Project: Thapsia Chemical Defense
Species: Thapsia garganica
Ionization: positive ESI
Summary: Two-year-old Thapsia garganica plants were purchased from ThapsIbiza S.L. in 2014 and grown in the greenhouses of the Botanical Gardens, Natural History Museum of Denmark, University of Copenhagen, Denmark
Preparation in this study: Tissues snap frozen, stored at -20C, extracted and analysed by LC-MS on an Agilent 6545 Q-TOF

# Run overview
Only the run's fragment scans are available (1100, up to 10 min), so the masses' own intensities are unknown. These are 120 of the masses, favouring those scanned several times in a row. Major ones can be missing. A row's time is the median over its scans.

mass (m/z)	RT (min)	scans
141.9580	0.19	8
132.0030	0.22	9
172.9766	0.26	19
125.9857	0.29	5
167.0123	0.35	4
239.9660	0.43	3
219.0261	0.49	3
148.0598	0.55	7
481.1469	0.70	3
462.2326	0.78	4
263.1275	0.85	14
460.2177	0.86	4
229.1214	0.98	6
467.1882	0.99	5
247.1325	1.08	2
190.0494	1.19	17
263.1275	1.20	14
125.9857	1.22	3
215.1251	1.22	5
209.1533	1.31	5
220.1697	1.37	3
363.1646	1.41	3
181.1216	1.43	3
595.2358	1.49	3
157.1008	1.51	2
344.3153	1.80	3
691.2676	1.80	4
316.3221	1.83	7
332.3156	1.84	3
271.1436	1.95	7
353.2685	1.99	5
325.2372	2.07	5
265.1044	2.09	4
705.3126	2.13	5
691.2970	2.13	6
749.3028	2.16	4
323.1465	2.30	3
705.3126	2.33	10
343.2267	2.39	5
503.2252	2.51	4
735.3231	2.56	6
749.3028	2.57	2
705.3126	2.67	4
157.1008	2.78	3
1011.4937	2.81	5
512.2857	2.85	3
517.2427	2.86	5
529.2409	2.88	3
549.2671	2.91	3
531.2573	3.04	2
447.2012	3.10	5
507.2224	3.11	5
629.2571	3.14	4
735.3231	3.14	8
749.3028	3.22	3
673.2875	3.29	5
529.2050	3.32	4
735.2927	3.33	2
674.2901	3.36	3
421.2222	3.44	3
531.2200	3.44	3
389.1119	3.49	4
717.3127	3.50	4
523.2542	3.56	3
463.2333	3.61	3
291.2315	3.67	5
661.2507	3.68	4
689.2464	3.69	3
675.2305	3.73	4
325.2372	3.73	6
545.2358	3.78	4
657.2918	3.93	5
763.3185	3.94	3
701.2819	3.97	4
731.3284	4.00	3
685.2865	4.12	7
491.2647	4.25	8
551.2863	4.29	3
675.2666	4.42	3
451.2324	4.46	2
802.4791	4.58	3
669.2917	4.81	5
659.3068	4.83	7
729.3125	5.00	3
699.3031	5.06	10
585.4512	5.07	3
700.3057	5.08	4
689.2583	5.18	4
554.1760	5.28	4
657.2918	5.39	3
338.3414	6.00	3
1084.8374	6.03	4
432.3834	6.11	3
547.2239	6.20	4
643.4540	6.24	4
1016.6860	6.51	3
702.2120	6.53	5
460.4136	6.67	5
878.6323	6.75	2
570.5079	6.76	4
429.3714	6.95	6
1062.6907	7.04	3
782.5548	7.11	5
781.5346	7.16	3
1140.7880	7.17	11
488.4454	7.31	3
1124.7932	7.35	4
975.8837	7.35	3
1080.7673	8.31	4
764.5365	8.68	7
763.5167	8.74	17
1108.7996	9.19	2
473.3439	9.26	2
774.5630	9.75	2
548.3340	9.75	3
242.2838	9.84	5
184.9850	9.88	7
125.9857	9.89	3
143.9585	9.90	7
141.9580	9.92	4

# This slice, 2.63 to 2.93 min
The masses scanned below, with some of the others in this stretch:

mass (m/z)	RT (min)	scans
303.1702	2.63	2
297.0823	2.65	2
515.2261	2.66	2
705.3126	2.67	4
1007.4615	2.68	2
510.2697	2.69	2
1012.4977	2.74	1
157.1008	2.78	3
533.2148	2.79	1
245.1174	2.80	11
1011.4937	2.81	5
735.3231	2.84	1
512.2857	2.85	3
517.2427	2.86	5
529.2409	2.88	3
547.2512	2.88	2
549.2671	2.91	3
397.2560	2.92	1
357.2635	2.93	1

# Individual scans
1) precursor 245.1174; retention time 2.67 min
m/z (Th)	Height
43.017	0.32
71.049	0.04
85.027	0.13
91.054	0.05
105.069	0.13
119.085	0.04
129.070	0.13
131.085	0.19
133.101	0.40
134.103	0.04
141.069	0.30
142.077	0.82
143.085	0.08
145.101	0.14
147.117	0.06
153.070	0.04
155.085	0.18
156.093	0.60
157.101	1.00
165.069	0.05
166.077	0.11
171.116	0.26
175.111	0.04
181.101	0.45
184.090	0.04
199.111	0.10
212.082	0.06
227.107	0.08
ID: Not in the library, but it fragments like Pterosin A (Cc1cc2c(c(C)c1CCO)C(=O)C(C)(CO)C2) offset by -4.0313 = -H4. Formula C15H16O3, [M+H]+. Treat the relationship as a lead only.
Assigned peaks: 91.054: C7H7+ | 105.069: C8H9+ | 119.085: C9H11+ | 129.070: C10H9+ | 131.085: C10H11+ | 133.101: C10H13+ | 141.069: C11H9+ | 142.077: C11H10+• | 143.085: C11H11+ | 145.101: C11H13+ | 153.070: C12H9+ loss of C3H8O3 | 155.085: C12H11+ loss of C3H6O3 | 156.093: C12H12+• | 157.101: C12H13+ loss of C3H4O3 | 165.069: C13H9+ | 166.077: C13H10+• | 171.116: C13H15+ loss of C2H2O3 | 181.101: C14H13+ loss of CH2O2 + H2O | 199.111: C14H15O+ loss of CH2O2

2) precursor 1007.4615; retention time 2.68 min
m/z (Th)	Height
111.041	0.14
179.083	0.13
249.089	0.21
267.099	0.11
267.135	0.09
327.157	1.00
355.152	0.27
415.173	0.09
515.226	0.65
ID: Ion formula probably C52H72NaO18+.
Assigned peaks: 111.041: C4H8NaO2+ | 267.099: C15H16NaO3+ | 267.135: C16H20NaO2+

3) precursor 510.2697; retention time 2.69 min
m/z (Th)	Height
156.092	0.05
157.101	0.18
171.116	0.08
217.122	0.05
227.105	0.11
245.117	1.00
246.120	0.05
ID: Ion C26H40NO9+, likely [M+NH4]+ of C26H36O9; structure open.
Assigned peaks: 157.101: C12H13+ | 171.116: C13H15+ | 217.122: C14H17O2+ | 227.105: C15H15O2+ | 245.117: C15H17O3+

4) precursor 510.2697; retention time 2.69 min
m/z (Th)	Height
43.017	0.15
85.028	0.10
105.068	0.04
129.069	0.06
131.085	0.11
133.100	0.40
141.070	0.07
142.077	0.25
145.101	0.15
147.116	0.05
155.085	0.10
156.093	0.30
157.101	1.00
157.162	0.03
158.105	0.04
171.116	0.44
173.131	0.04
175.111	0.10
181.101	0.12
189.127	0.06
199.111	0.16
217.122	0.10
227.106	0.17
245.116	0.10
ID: Ion C26H40NO9+, likely [M+NH4]+ of C26H36O9; structure open.
Assigned peaks: 43.017: C2H3O+ | 85.028: C4H5O2+ | 129.069: C10H9+ | 131.085: C10H11+ | 133.100: C10H13+ | 141.070: C11H9+ | 142.077: C11H10+• | 145.101: C11H13+ | 147.116: C11H15+ | 155.085: C12H11+ | 156.093: C12H12+• | 157.101: C12H13+ | 171.116: C13H15+ | 173.131: C13H17+ | 175.111: C12H15O+ | 181.101: C14H13+ | 189.127: C13H17O+ | 199.111: C14H15O+ | 217.122: C14H17O2+ | 227.106: C15H15O2+ | 245.116: C15H17O3+

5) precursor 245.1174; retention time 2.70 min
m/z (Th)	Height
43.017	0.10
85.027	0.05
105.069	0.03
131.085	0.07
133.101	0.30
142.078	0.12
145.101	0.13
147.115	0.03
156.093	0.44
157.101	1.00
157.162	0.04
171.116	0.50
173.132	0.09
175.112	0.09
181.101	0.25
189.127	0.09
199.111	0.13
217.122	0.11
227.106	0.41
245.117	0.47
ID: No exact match. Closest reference: 3-hydroxy-3,5a,9-trimethyl-3a,4,5,9b-tetrahydrobenzo[g][1]benzofuran-2,8-dione, CC1=C2C3OC(=O)C(C)(O)C3CCC2(C)C=CC1=O ([M+H]+ 263.1278), shifted by -18.0106 (-H2O). That gives C15H17O3+. The link is tentative.
Assigned peaks: 105.069: C8H9+ | 131.085: C10H11+ | 142.078: C11H10+• | 145.101: C11H13+ | 147.115: C11H15+ loss of C4H2O3 | 156.093: C12H12+• | 157.101: C12H13+ loss of C3H4O3 | 171.116: C13H15+ loss of C2H2O3 | 175.112: C12H15O+ loss of C3H2O2 | 181.101: C14H13+ loss of CH2O2 + H2O | 189.127: C13H17O+ loss of C2O2 | 199.111: C14H15O+ loss of CH2O2 | 217.122: C14H17O2+ loss of CO | 227.106: C15H15O2+ loss of H2O | 245.117: C15H17O3+ precursor

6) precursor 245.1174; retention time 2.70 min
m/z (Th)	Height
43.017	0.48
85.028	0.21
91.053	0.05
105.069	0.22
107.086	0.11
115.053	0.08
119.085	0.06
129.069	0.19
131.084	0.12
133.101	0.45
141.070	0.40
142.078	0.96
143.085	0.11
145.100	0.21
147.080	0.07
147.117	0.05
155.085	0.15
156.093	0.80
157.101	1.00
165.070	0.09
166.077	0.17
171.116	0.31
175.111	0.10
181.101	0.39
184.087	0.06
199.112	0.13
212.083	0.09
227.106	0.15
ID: Composition C15H17O3+; not identified further.
Assigned peaks: 43.017: C2H3O+ | 85.028: C4H5O2+ | 91.053: C7H7+ | 105.069: C8H9+ | 107.086: C8H11+ | 115.053: C9H7+ | 119.085: C9H11+ | 129.069: C10H9+ | 131.084: C10H11+ | 133.101: C10H13+ | 141.070: C11H9+ | 142.078: C11H10+• | 143.085: C11H11+ | 145.100: C11H13+ | 147.080: C10H11O+ loss of C5H6O2 | 147.117: C11H15+ loss of C4H2O3 | 155.085: C12H11+ loss of C3H6O3 | 156.093: C12H12+• | 157.101: C12H13+ loss of C3H4O3 | 165.070: C13H9+ | 166.077: C13H10+• | 171.116: C13H15+ loss of C2H2O3 | 175.111: C12H15O+ loss of C3H2O2 | 181.101: C14H13+ loss of CH2O2 + H2O | 199.112: C14H15O+ loss of CH2O2 | 227.106: C15H15O2+ loss of H2O

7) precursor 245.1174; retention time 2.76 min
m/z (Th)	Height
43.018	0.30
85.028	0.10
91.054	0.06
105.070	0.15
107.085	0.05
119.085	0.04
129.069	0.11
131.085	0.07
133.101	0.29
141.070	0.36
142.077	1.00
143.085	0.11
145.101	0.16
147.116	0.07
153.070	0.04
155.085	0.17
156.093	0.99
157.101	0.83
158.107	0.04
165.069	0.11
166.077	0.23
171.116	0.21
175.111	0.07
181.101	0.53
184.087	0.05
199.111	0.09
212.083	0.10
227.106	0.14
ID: Level 3: related to the [M+H]+ ion of Pterosin A, Cc1cc2c(c(C)c1CCO)C(=O)C(C)(CO)C2, with -H4 (-4.0313 Da). Formula C15H16O3, [M+H]+. The link is tentative.
Assigned peaks: 91.054: C7H7+ | 105.070: C8H9+ | 119.085: C9H11+ | 129.069: C10H9+ | 131.085: C10H11+ | 133.101: C10H13+ | 141.070: C11H9+ | 142.077: C11H10+• | 143.085: C11H11+ | 145.101: C11H13+ | 153.070: C12H9+ loss of C3H8O3 | 155.085: C12H11+ loss of C3H6O3 | 156.093: C12H12+• | 157.101: C12H13+ loss of C3H4O3 | 165.069: C13H9+ | 166.077: C13H10+• | 171.116: C13H15+ loss of C2H2O3 | 181.101: C14H13+ loss of CH2O2 + H2O | 199.111: C14H15O+ loss of CH2O2

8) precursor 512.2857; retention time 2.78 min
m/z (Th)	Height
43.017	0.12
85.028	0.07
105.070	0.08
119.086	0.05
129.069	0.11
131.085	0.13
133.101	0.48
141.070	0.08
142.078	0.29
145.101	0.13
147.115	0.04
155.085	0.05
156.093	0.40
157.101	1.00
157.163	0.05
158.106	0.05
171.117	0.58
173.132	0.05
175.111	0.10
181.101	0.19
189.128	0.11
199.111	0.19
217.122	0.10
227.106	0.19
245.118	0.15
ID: Ion C26H42NO9+, likely [M+NH4]+ of C26H38O9; structure open.
Assigned peaks: 43.017: C2H3O+ | 85.028: C4H5O2+ | 105.070: C8H9+ | 119.086: C9H11+ | 129.069: C10H9+ | 131.085: C10H11+ | 133.101: C10H13+ | 141.070: C11H9+ | 142.078: C11H10+• | 145.101: C11H13+ | 147.115: C11H15+ | 155.085: C12H11+ | 156.093: C12H12+• | 157.101: C12H13+ | 171.117: C13H15+ | 173.132: C13H17+ | 175.111: C12H15O+ | 181.101: C14H13+ | 189.128: C13H17O+ | 199.111: C14H15O+ | 217.122: C14H17O2+ | 227.106: C15H15O2+ | 245.118: C15H17O3+

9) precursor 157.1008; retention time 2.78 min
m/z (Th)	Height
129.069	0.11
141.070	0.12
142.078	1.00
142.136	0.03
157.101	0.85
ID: Composition C12H13+; not identified further.
Assigned peaks: 129.069: C10H9+ loss of C2H4 | 141.070: C11H9+ loss of CH4 | 142.078: C11H10+• | 157.101: C12H13+ precursor

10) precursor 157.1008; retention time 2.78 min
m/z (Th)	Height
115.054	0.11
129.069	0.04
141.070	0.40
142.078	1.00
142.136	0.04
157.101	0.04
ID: Composition C12H13+; not identified further.
Assigned peaks: 115.054: C9H7+ loss of C3H6 | 141.070: C11H9+ loss of CH4 | 142.078: C11H10+• | 157.101: C12H13+ precursor

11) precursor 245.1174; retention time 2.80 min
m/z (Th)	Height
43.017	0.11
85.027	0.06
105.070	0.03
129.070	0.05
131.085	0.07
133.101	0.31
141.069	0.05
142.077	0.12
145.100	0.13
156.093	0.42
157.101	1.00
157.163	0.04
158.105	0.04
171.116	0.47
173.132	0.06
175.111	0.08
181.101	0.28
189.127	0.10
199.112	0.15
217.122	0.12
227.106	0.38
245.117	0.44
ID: Composition C15H17O3+; not identified further.
Assigned peaks: 43.017: C2H3O+ | 85.027: C4H5O2+ | 129.070: C10H9+ | 131.085: C10H11+ | 133.101: C10H13+ | 141.069: C11H9+ | 142.077: C11H10+• | 145.100: C11H13+ | 156.093: C12H12+• | 157.101: C12H13+ loss of C3H4O3 | 171.116: C13H15+ loss of C2H2O3 | 173.132: C13H17+ loss of C2O3 | 175.111: C12H15O+ loss of C3H2O2 | 181.101: C14H13+ loss of CH2O2 + H2O | 189.127: C13H17O+ loss of C2O2 | 199.112: C14H15O+ loss of CH2O2 | 217.122: C14H17O2+ loss of CO | 227.106: C15H15O2+ loss of H2O | 245.117: C15H17O3+ precursor

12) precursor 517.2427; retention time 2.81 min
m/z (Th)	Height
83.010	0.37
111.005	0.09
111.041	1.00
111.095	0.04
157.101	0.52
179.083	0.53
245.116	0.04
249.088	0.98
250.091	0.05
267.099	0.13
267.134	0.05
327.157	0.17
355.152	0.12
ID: Comes out with scan 8, and together they fit one molecule, C26H38O9, as [M+NH4]+ there and [M+Na]+ here. Going by this scan only: Ion formula probably C28H37O9+. A better scan would help confirm this. Much of the strong signal is not assigned to this ion.

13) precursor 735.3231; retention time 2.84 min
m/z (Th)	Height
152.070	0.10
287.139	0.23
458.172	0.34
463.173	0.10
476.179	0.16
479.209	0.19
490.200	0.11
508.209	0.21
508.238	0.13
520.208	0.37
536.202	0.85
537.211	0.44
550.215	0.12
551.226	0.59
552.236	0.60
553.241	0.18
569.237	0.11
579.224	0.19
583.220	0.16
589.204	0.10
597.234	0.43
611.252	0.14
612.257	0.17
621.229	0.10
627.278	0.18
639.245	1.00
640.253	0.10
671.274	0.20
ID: Ion formula probably C38H47N4O11+. This ion alone may not settle the call.
Assigned peaks: 152.070: C8H10NO2+ | 287.139: C16H19N2O3+ | 476.179: C26H26N3O6+ | 490.200: C20H32N3O11+ | 508.238: C35H30N3O+ | 520.208: C28H30N3O7+ | 536.202: C28H30N3O8+ | 537.211: C30H33O9+ | 550.215: C29H32N3O8+ | 551.226: C31H35O9+ | 589.204: C33H33O10+ | 639.245: C35H35N4O8+ | 671.274: C36H39N4O9+

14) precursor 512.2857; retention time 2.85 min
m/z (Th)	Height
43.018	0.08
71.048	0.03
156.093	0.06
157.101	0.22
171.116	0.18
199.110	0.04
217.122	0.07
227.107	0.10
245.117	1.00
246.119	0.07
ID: Ion C26H42NO9+, likely [M+NH4]+ of C26H38O9; structure open. Likely class: Prenol lipids.
Assigned peaks: 43.018: C2H3O+ | 157.101: C12H13+ | 171.116: C13H15+ | 217.122: C14H17O2+ | 227.107: C15H15O2+ | 245.117: C15H17O3+

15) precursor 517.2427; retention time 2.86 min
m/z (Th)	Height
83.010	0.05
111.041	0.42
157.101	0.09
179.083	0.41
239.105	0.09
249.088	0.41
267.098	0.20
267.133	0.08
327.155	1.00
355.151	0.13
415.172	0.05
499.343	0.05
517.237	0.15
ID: Elutes with scan 8, and the two masses fit one molecule, C26H38O9, as [M+NH4]+ there and [M+Na]+ here. Going by this scan only: Ion formula probably C28H37O9+. A better scan would help confirm this. Much of the strong signal is not assigned to this ion.

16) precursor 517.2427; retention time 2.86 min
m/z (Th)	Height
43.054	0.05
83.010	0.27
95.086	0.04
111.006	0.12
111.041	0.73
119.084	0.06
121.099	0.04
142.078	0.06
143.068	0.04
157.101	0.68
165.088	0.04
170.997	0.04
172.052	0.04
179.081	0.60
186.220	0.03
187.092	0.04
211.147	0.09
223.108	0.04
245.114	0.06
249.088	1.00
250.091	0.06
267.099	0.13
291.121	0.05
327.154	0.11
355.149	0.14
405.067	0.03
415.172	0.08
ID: Comes out with scan 8, and the two masses fit one molecule, C26H38O9, as [M+NH4]+ there and [M+Na]+ here. From this scan alone: Ion formula probably C28H37O9+. A better scan would help confirm this. Much of the strong signal is not assigned to this ion.

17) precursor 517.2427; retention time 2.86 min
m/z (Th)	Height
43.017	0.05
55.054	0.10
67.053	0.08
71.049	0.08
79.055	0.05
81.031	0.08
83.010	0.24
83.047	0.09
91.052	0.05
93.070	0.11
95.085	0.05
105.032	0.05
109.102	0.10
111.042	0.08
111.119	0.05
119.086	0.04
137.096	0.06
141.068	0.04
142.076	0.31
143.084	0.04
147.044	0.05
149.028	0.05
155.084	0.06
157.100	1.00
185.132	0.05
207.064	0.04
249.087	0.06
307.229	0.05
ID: Appears at about the same time as scan 8, and the two masses fit one molecule, C26H38O9, as [M+NH4]+ there and [M+Na]+ here. The ion is then C26H38NaO9+.
Assigned peaks: 43.017: C2H3O+ | 55.054: C4H7+ | 67.053: C5H7+ | 71.049: C4H7O+ | 79.055: C6H7+ | 81.031: C3H6NaO+ | 83.010: C2H4NaO2+ | 83.047: C3H8NaO+ | 93.070: C7H9+ | 95.085: C7H11+ | 105.032: C7H5O+ | 109.102: C8H13+ | 111.042: C4H8NaO2+ | 137.096: C9H13O+ | 141.068: C11H9+ | 142.076: C11H10+• | 147.044: C9H7O2+ | 155.084: C12H11+ | 157.100: C12H13+ | 185.132: C14H17+ | 207.064: C11H11O4+ | 249.087: C15H14NaO2+

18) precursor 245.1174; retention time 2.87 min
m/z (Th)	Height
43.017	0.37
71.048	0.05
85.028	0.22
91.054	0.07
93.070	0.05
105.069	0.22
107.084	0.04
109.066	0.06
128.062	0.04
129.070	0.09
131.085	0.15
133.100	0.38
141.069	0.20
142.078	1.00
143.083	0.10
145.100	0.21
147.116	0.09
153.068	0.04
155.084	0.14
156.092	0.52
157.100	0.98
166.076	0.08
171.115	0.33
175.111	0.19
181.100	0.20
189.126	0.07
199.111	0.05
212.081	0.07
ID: Composition C15H17O3+; not identified further.
Assigned peaks: 43.017: C2H3O+ | 85.028: C4H5O2+ | 91.054: C7H7+ | 93.070: C7H9+ | 105.069: C8H9+ | 107.084: C8H11+ | 129.070: C10H9+ | 131.085: C10H11+ | 133.100: C10H13+ | 141.069: C11H9+ | 142.078: C11H10+• | 145.100: C11H13+ | 147.116: C11H15+ loss of C4H2O3 | 156.092: C12H12+• | 157.100: C12H13+ loss of C3H4O3 | 171.115: C13H15+ loss of C2H2O3 | 175.111: C12H15O+ loss of C3H2O2 | 181.100: C14H13+ loss of CH2O2 + H2O | 189.126: C13H17O+ loss of C2O2 | 199.111: C14H15O+ loss of CH2O2

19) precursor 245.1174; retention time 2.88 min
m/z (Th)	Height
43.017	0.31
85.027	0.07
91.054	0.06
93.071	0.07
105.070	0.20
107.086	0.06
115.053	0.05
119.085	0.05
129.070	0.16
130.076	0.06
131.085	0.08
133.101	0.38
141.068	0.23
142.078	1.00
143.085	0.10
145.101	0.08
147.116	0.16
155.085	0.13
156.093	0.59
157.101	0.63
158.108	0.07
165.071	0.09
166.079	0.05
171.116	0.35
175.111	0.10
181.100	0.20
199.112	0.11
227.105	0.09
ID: Level 3: related to the [M+H-H2O]+ ion of a known compound, CC1=C2CC3OC3(C)CCC3OC3(C)CC2(O)OC1=O, with -H2O (-18.0106 Da). That gives C15H17O3+. The formula is firmer than the structure.
Assigned peaks: 91.054: C7H7+ | 93.071: C7H9+ | 105.070: C8H9+ | 119.085: C9H11+ | 129.070: C10H9+ | 131.085: C10H11+ | 133.101: C10H13+ | 142.078: C11H10+• | 143.085: C11H11+ | 145.101: C11H13+ | 147.116: C11H15+ loss of C4H2O3 | 155.085: C12H11+ loss of C3H6O3 | 156.093: C12H12+• | 157.101: C12H13+ loss of C3H4O3 | 165.071: C13H9+ | 171.116: C13H15+ loss of C2H2O3 | 175.111: C12H15O+ loss of C3H2O2 | 181.100: C14H13+ loss of CH2O2 + H2O | 199.112: C14H15O+ loss of CH2O2 | 227.105: C15H15O2+ loss of H2O

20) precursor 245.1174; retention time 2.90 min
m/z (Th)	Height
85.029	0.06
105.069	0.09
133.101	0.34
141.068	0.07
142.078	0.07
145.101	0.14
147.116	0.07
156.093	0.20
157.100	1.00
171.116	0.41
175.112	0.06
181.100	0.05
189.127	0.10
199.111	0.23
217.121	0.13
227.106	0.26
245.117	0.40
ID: Composition C15H17O3+; not identified further.
Assigned peaks: 85.029: C4H5O2+ | 105.069: C8H9+ | 133.101: C10H13+ | 145.101: C11H13+ | 147.116: C11H15+ loss of C4H2O3 | 156.093: C12H12+• | 157.100: C12H13+ loss of C3H4O3 | 171.116: C13H15+ loss of C2H2O3 | 175.112: C12H15O+ loss of C3H2O2 | 181.100: C14H13+ loss of CH2O2 + H2O | 189.127: C13H17O+ loss of C2O2 | 199.111: C14H15O+ loss of CH2O2 | 217.121: C14H17O2+ loss of CO | 227.106: C15H15O2+ loss of H2O | 245.117: C15H17O3+ precursor

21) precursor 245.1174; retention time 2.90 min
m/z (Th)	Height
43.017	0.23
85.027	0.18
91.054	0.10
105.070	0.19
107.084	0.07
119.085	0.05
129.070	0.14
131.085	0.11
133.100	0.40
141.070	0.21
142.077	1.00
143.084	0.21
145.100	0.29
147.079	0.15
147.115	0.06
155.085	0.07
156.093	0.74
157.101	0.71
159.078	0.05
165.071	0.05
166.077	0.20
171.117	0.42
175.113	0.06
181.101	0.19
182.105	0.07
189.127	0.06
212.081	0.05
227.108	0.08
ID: Composition C15H17O3+; not identified further.
Assigned peaks: 43.017: C2H3O+ | 91.054: C7H7+ | 105.070: C8H9+ | 107.084: C8H11+ | 119.085: C9H11+ | 129.070: C10H9+ | 131.085: C10H11+ | 133.100: C10H13+ | 141.070: C11H9+ | 142.077: C11H10+• | 143.084: C11H11+ | 145.100: C11H13+ | 147.079: C10H11O+ loss of C5H6O2 | 155.085: C12H11+ loss of C3H6O3 | 156.093: C12H12+• | 157.101: C12H13+ loss of C3H4O3 | 166.077: C13H10+• | 171.117: C13H15+ loss of C2H2O3 | 181.101: C14H13+ loss of CH2O2 + H2O | 189.127: C13H17O+ loss of C2O2 | 227.108: C15H15O2+ loss of H2O

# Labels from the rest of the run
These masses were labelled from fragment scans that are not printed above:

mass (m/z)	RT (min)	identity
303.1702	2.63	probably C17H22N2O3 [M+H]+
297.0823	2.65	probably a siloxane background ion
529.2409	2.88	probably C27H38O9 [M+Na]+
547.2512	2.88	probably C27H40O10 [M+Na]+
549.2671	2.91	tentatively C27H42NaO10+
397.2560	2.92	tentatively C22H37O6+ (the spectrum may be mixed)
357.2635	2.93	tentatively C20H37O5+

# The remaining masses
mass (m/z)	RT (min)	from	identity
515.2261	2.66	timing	probably [M+Na]+ of the molecule that gives 510.2697 (C26H36O9)
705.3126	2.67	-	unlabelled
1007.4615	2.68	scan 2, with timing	probably [2M+Na]+ of the molecule that gives 510.2697 (C26H36O9)
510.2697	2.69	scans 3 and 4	probably C26H36O9 [M+NH4]+
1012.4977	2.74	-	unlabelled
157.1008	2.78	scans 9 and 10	C12H13+
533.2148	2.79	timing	probably [M+K]+ of the molecule that gives 512.2857 (C26H38O9)
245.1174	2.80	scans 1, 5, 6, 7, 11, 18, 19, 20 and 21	probably C15H16O3 [M+H]+
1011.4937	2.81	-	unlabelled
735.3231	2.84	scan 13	tentatively C38H47N4O11+
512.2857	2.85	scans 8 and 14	probably C26H38O9 [M+NH4]+
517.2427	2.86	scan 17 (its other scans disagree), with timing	probably [M+Na]+ of the molecule that gives 512.2857 (C26H38O9)

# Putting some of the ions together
- At 2.69 min, 3 masses probably come from one molecule, C26H36O9: 510.2697 [M+NH4]+, 515.2261 [M+Na]+ and 1007.4615 [2M+Na]+.
- At 2.85 min, 3 masses probably come from one molecule, C26H38O9: 512.2857 [M+NH4]+, 517.2427 [M+Na]+ and 533.2148 [M+K]+.